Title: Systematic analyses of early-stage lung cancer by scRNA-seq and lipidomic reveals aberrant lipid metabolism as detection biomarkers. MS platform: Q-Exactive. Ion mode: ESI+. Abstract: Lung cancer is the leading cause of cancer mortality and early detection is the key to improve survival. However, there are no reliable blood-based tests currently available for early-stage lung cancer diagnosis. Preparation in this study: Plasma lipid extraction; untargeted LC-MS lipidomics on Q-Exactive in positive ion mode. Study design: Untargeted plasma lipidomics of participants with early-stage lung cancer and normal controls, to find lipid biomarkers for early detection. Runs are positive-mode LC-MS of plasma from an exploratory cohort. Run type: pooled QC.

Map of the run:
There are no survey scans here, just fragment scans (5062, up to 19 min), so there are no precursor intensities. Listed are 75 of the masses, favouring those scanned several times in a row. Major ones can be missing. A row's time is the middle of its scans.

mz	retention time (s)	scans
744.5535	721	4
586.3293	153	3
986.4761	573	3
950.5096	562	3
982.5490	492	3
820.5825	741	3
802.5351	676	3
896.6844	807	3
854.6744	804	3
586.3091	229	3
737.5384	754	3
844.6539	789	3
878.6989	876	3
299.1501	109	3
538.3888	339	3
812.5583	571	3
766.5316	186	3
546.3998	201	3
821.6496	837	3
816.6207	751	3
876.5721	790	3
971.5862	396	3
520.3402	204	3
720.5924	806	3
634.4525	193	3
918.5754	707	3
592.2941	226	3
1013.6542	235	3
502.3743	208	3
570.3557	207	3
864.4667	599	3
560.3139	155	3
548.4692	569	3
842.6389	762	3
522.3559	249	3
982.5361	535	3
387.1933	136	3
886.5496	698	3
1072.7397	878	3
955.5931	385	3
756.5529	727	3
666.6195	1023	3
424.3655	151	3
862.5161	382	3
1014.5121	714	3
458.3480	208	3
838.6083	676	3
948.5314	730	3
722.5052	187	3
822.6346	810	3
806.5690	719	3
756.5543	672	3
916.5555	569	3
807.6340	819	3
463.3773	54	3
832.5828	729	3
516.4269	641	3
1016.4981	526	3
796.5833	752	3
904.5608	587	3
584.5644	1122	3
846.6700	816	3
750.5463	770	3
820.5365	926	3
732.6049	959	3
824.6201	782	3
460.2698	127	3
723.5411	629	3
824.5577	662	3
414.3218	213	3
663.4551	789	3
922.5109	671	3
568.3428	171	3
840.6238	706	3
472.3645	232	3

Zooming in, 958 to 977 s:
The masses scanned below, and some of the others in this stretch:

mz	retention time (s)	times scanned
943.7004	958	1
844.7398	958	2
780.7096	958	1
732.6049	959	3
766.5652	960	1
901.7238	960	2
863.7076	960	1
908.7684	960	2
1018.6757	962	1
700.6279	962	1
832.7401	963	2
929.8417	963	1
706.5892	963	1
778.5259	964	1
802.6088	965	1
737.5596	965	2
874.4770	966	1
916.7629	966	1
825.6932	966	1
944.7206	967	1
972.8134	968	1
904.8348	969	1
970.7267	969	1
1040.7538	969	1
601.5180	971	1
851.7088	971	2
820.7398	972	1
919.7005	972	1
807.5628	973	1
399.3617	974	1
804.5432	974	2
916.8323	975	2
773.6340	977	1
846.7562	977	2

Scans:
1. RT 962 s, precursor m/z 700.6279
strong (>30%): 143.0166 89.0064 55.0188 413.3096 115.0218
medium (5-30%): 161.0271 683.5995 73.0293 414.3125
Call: Tentative composition C42H86NO4S+.
Structure candidates for C42H82O4S [M+NH4]+, most likely first: CC(C)CCCCCCCCCCCCCCCOC(=O)CCSCCC(=O)OCCCCCCCCCCCCCCCC(C)C: 0.20 | octadecyl 3-(3-octadecoxy-3-oxopropyl)sulfanylpropanoate, CCCCCCCCCCCCCCCCCCOC(=O)CCSCCC(=O)OCCCCCCCCCCCCCCCCCC: 0.11 | CCCCCCCCC(CCCCCCCC)COC(=O)CCSCCC(=O)OCC(CCCCCCCC)CCCCCCCC: 0.07 | something else: 0.62
Peak assignments: 55.0188 = C3H3O+ | 73.0293 = C3H5O2+ | 89.0064 = C3H5OS+ | 115.0218 = C5H7OS+ | 143.0166 = C6H7O2S+ | 161.0271 = C6H9O3S+

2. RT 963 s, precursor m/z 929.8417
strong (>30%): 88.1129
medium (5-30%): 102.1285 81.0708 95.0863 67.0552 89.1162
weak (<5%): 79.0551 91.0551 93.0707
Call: Tentative composition C59H110NO6+. The selected precursor is its M+1 isotope peak.

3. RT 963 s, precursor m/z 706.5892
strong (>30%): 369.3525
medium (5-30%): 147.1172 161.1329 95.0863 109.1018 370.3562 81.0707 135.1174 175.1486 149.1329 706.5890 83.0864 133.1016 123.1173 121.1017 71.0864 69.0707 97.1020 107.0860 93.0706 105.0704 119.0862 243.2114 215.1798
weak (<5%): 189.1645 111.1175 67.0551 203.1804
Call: Fragments with one fitting formula: 149.1329 C11H17+, 147.1172 C11H15+, 135.1174 C10H15+, 133.1016 C10H13+, 123.1173 C9H15+, 121.1017 C9H13+, 119.0862 C9H11+, 109.1018 C8H13+, 107.0860 C8H11+, 105.0704 C8H9+, 97.1020 C7H13+, 95.0863 C7H11+, 93.0706 C7H9+, 83.0864 C6H11+, 81.0707 C6H9+, 71.0864 C5H11+, 69.0707 C5H9+.

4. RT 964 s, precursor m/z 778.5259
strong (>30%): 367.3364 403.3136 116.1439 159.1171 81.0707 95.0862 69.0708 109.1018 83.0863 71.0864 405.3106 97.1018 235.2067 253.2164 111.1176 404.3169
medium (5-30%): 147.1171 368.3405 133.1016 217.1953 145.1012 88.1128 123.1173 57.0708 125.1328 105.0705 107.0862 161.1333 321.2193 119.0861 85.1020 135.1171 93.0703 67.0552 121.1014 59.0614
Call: Fragments with one fitting formula: 161.1333 C12H17+, 133.1016 C10H13+, 125.1328 C9H17+, 123.1173 C9H15+, 121.1014 C9H13+, 119.0861 C9H11+, 116.1439 C7H18N+, 111.1176 C8H15+, 109.1018 C8H13+, 107.0862 C8H11+, 105.0705 C8H9+, 97.1018 C7H13+, 95.0862 C7H11+, 93.0703 C7H9+, 88.1128 C5H14N+, 85.1020 C6H13+, 83.0863 C6H11+, 81.0707 C6H9+, 71.0864 C5H11+, 69.0708 C5H9+, 67.0552 C5H7+, 59.0614 C2H7N2+, 57.0708 C4H9+.

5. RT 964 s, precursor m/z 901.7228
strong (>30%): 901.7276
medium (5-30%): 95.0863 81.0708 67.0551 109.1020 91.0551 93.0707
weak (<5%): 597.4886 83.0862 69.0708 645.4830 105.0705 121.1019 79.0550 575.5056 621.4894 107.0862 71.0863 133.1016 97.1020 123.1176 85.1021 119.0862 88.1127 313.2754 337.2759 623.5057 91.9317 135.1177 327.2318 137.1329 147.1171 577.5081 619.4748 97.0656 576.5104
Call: Tentative composition C57H98NaO6+.
Peak assignments: 67.0551 = C5H7+ | 69.0708 = C5H9+ | 71.0863 = C5H11+ | 79.0550 = C6H7+ | 81.0708 = C6H9+ | 83.0862 = C6H11+ | 85.1021 = C6H13+ | 91.0551 = C7H7+ | 93.0707 = C7H9+ | 95.0863 = C7H11+ | 97.0656 = C6H9O+ | 97.1020 = C7H13+ | 105.0705 = C8H9+ | 107.0862 = C8H11+ | 109.1020 = C8H13+ | 119.0862 = C9H11+ | 121.1019 = C9H13+ | 123.1176 = C9H15+ | 133.1016 = C10H13+ | 135.1177 = C10H15+ | 137.1329 = C10H17+ | 147.1171 = C11H15+ | 313.2754 = C19H37O3+ | 901.7276 = C57H98NaO6+ precursor

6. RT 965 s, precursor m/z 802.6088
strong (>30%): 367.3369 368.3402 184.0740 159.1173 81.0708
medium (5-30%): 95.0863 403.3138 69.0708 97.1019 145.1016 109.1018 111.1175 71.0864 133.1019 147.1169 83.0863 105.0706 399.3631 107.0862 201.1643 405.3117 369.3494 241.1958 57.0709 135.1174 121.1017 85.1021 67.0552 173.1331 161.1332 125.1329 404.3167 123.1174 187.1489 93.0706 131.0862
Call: Fragments with one fitting formula: 161.1332 C12H17+, 145.1016 C11H13+, 135.1174 C10H15+, 133.1019 C10H13+, 131.0862 C10H11+, 125.1329 C9H17+, 123.1174 C9H15+, 121.1017 C9H13+, 111.1175 C8H15+, 109.1018 C8H13+, 107.0862 C8H11+, 105.0706 C8H9+, 97.1019 C7H13+, 95.0863 C7H11+, 93.0706 C7H9+, 85.1021 C6H13+, 83.0863 C6H11+, 81.0708 C6H9+, 71.0864 C5H11+, 69.0708 C5H9+, 67.0552 C5H7+, 57.0709 C4H9+.

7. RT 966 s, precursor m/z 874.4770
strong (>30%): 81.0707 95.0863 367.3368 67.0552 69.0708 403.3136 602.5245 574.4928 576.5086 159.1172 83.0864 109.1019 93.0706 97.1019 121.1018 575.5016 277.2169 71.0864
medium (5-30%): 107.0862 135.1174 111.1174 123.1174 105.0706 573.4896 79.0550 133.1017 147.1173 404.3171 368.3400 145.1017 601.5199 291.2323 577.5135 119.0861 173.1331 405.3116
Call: Fragments with one fitting formula: 147.1173 C11H15+, 145.1017 C11H13+, 135.1174 C10H15+, 133.1017 C10H13+, 123.1174 C9H15+, 121.1018 C9H13+, 119.0861 C9H11+, 111.1174 C8H15+, 109.1019 C8H13+, 107.0862 C8H11+, 105.0706 C8H9+, 97.1019 C7H13+, 95.0863 C7H11+, 93.0706 C7H9+, 83.0864 C6H11+, 81.0707 C6H9+, 79.0550 C6H7+, 71.0864 C5H11+, 69.0708 C5H9+, 67.0552 C5H7+.

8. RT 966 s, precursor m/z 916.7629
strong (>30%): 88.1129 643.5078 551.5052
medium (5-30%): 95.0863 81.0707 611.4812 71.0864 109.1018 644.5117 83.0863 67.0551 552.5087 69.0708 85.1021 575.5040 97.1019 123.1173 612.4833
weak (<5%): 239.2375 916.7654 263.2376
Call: Fragments with one fitting formula: 123.1173 C9H15+, 109.1018 C8H13+, 97.1019 C7H13+, 95.0863 C7H11+, 88.1129 C5H14N+, 85.1021 C6H13+, 83.0863 C6H11+, 81.0707 C6H9+, 71.0864 C5H11+, 69.0708 C5H9+, 67.0551 C5H7+.

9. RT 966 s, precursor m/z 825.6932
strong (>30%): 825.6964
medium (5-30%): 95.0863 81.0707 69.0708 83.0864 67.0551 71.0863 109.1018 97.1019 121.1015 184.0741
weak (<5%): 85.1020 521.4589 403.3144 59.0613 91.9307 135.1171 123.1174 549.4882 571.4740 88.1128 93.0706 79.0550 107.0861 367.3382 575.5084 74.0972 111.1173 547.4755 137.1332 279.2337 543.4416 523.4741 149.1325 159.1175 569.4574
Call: Fragments with one fitting formula: 159.1175 C12H15+, 137.1332 C10H17+, 123.1174 C9H15+, 121.1015 C9H13+, 111.1173 C8H15+, 109.1018 C8H13+, 107.0861 C8H11+, 97.1019 C7H13+, 95.0863 C7H11+, 93.0706 C7H9+, 88.1128 C5H14N+, 85.1020 C6H13+, 83.0864 C6H11+, 81.0707 C6H9+, 79.0550 C6H7+, 74.0972 C4H12N+, 71.0863 C5H11+, 69.0708 C5H9+, 67.0551 C5H7+, 59.0613 C2H7N2+.

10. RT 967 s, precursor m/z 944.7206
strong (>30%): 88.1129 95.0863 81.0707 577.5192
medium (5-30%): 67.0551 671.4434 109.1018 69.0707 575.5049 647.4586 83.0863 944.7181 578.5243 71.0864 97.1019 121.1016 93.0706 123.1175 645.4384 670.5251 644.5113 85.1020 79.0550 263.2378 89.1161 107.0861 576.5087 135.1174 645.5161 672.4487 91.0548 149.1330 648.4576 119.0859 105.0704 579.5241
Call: Fragments with one fitting formula: 149.1330 C11H17+, 135.1174 C10H15+, 123.1175 C9H15+, 121.1016 C9H13+, 119.0859 C9H11+, 109.1018 C8H13+, 107.0861 C8H11+, 105.0704 C8H9+, 97.1019 C7H13+, 95.0863 C7H11+, 93.0706 C7H9+, 91.0548 C7H7+, 88.1129 C5H14N+, 85.1020 C6H13+, 83.0863 C6H11+, 81.0707 C6H9+, 79.0550 C6H7+, 71.0864 C5H11+, 69.0707 C5H9+, 67.0551 C5H7+.

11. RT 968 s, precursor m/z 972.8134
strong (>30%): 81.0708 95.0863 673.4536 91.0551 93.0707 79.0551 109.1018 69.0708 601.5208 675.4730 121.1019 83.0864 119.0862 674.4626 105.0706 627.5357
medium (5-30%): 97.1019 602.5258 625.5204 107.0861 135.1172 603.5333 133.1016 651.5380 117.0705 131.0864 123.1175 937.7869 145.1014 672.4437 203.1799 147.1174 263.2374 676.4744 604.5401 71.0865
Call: Tentative composition C58H111NNaO8+. This ion alone may not settle the call.
Peak assignments: 69.0708 = C5H9+ | 71.0865 = C5H11+ | 79.0551 = C6H7+ | 81.0708 = C6H9+ | 83.0864 = C6H11+ | 91.0551 = C7H7+ | 93.0707 = C7H9+ | 95.0863 = C7H11+ | 97.1019 = C7H13+ | 105.0706 = C8H9+ | 107.0861 = C8H11+ | 109.1018 = C8H13+ | 117.0705 = C9H9+ | 119.0862 = C9H11+ | 121.1019 = C9H13+ | 123.1175 = C9H15+ | 131.0864 = C10H11+ | 133.1016 = C10H13+ | 135.1172 = C10H15+ | 145.1014 = C11H13+ | 147.1174 = C11H15+ | 203.1799 = C15H23+ | 603.5333 = C37H72NaO4+ | 625.5204 = C39H70NaO4+ | 627.5357 = C39H72NaO4+

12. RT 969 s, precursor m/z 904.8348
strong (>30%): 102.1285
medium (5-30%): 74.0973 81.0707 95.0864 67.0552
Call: Tentative composition C57H110NO6+.
Peak assignments: 67.0552 = C5H7+ | 81.0707 = C6H9+ | 95.0864 = C7H11+

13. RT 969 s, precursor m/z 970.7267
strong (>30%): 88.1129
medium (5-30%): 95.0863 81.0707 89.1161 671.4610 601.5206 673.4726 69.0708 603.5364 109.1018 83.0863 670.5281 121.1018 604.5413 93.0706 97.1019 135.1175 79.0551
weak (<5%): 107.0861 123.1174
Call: Fragments with one fitting formula: 135.1175 C10H15+, 121.1018 C9H13+, 109.1018 C8H13+, 97.1019 C7H13+, 95.0863 C7H11+, 93.0706 C7H9+, 88.1129 C5H14N+, 83.0863 C6H11+, 81.0707 C6H9+, 79.0551 C6H7+, 69.0708 C5H9+.

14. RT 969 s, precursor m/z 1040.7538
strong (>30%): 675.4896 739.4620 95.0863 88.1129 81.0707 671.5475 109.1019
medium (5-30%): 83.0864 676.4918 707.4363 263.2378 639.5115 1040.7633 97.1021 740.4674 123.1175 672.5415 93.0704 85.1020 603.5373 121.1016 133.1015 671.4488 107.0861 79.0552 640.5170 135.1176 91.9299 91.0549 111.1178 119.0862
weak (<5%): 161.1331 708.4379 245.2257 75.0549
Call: Fragments with one fitting formula: 135.1176 C10H15+, 133.1015 C10H13+, 123.1175 C9H15+, 121.1016 C9H13+, 119.0862 C9H11+, 111.1178 C8H15+, 109.1019 C8H13+, 107.0861 C8H11+, 97.1021 C7H13+, 95.0863 C7H11+, 93.0704 C7H9+, 91.0549 C7H7+, 88.1129 C5H14N+, 85.1020 C6H13+, 83.0864 C6H11+, 81.0707 C6H9+, 79.0552 C6H7+.

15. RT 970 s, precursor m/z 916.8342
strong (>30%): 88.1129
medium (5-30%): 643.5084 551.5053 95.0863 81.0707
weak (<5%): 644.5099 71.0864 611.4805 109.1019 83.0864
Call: Fragments with one fitting formula: 95.0863 C7H11+, 88.1129 C5H14N+, 81.0707 C6H9+.

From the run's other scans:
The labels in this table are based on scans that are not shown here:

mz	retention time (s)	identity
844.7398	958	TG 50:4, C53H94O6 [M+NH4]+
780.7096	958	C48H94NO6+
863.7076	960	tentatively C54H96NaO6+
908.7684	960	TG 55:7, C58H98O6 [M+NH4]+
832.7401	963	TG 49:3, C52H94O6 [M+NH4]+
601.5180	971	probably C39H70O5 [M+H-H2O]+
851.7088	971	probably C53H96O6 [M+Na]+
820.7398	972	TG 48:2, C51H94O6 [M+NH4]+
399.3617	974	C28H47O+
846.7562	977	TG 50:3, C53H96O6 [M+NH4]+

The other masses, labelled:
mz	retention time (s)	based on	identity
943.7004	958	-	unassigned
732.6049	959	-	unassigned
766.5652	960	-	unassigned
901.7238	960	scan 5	tentatively C57H98NaO6+
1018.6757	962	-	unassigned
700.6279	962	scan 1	tentatively C42H86NO4S+
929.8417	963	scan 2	perhaps an isotope peak of C59H110NO6+
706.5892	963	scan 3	unassigned
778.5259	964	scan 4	unassigned
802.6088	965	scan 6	unassigned
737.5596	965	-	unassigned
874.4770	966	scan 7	unassigned
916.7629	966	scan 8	unassigned
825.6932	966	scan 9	unassigned
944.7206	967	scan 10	unassigned
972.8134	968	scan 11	tentatively C58H111NNaO8+
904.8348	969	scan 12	tentatively C57H110NO6+
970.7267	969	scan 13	unassigned
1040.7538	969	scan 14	unassigned
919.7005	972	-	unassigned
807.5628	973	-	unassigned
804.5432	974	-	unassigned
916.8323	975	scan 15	unassigned
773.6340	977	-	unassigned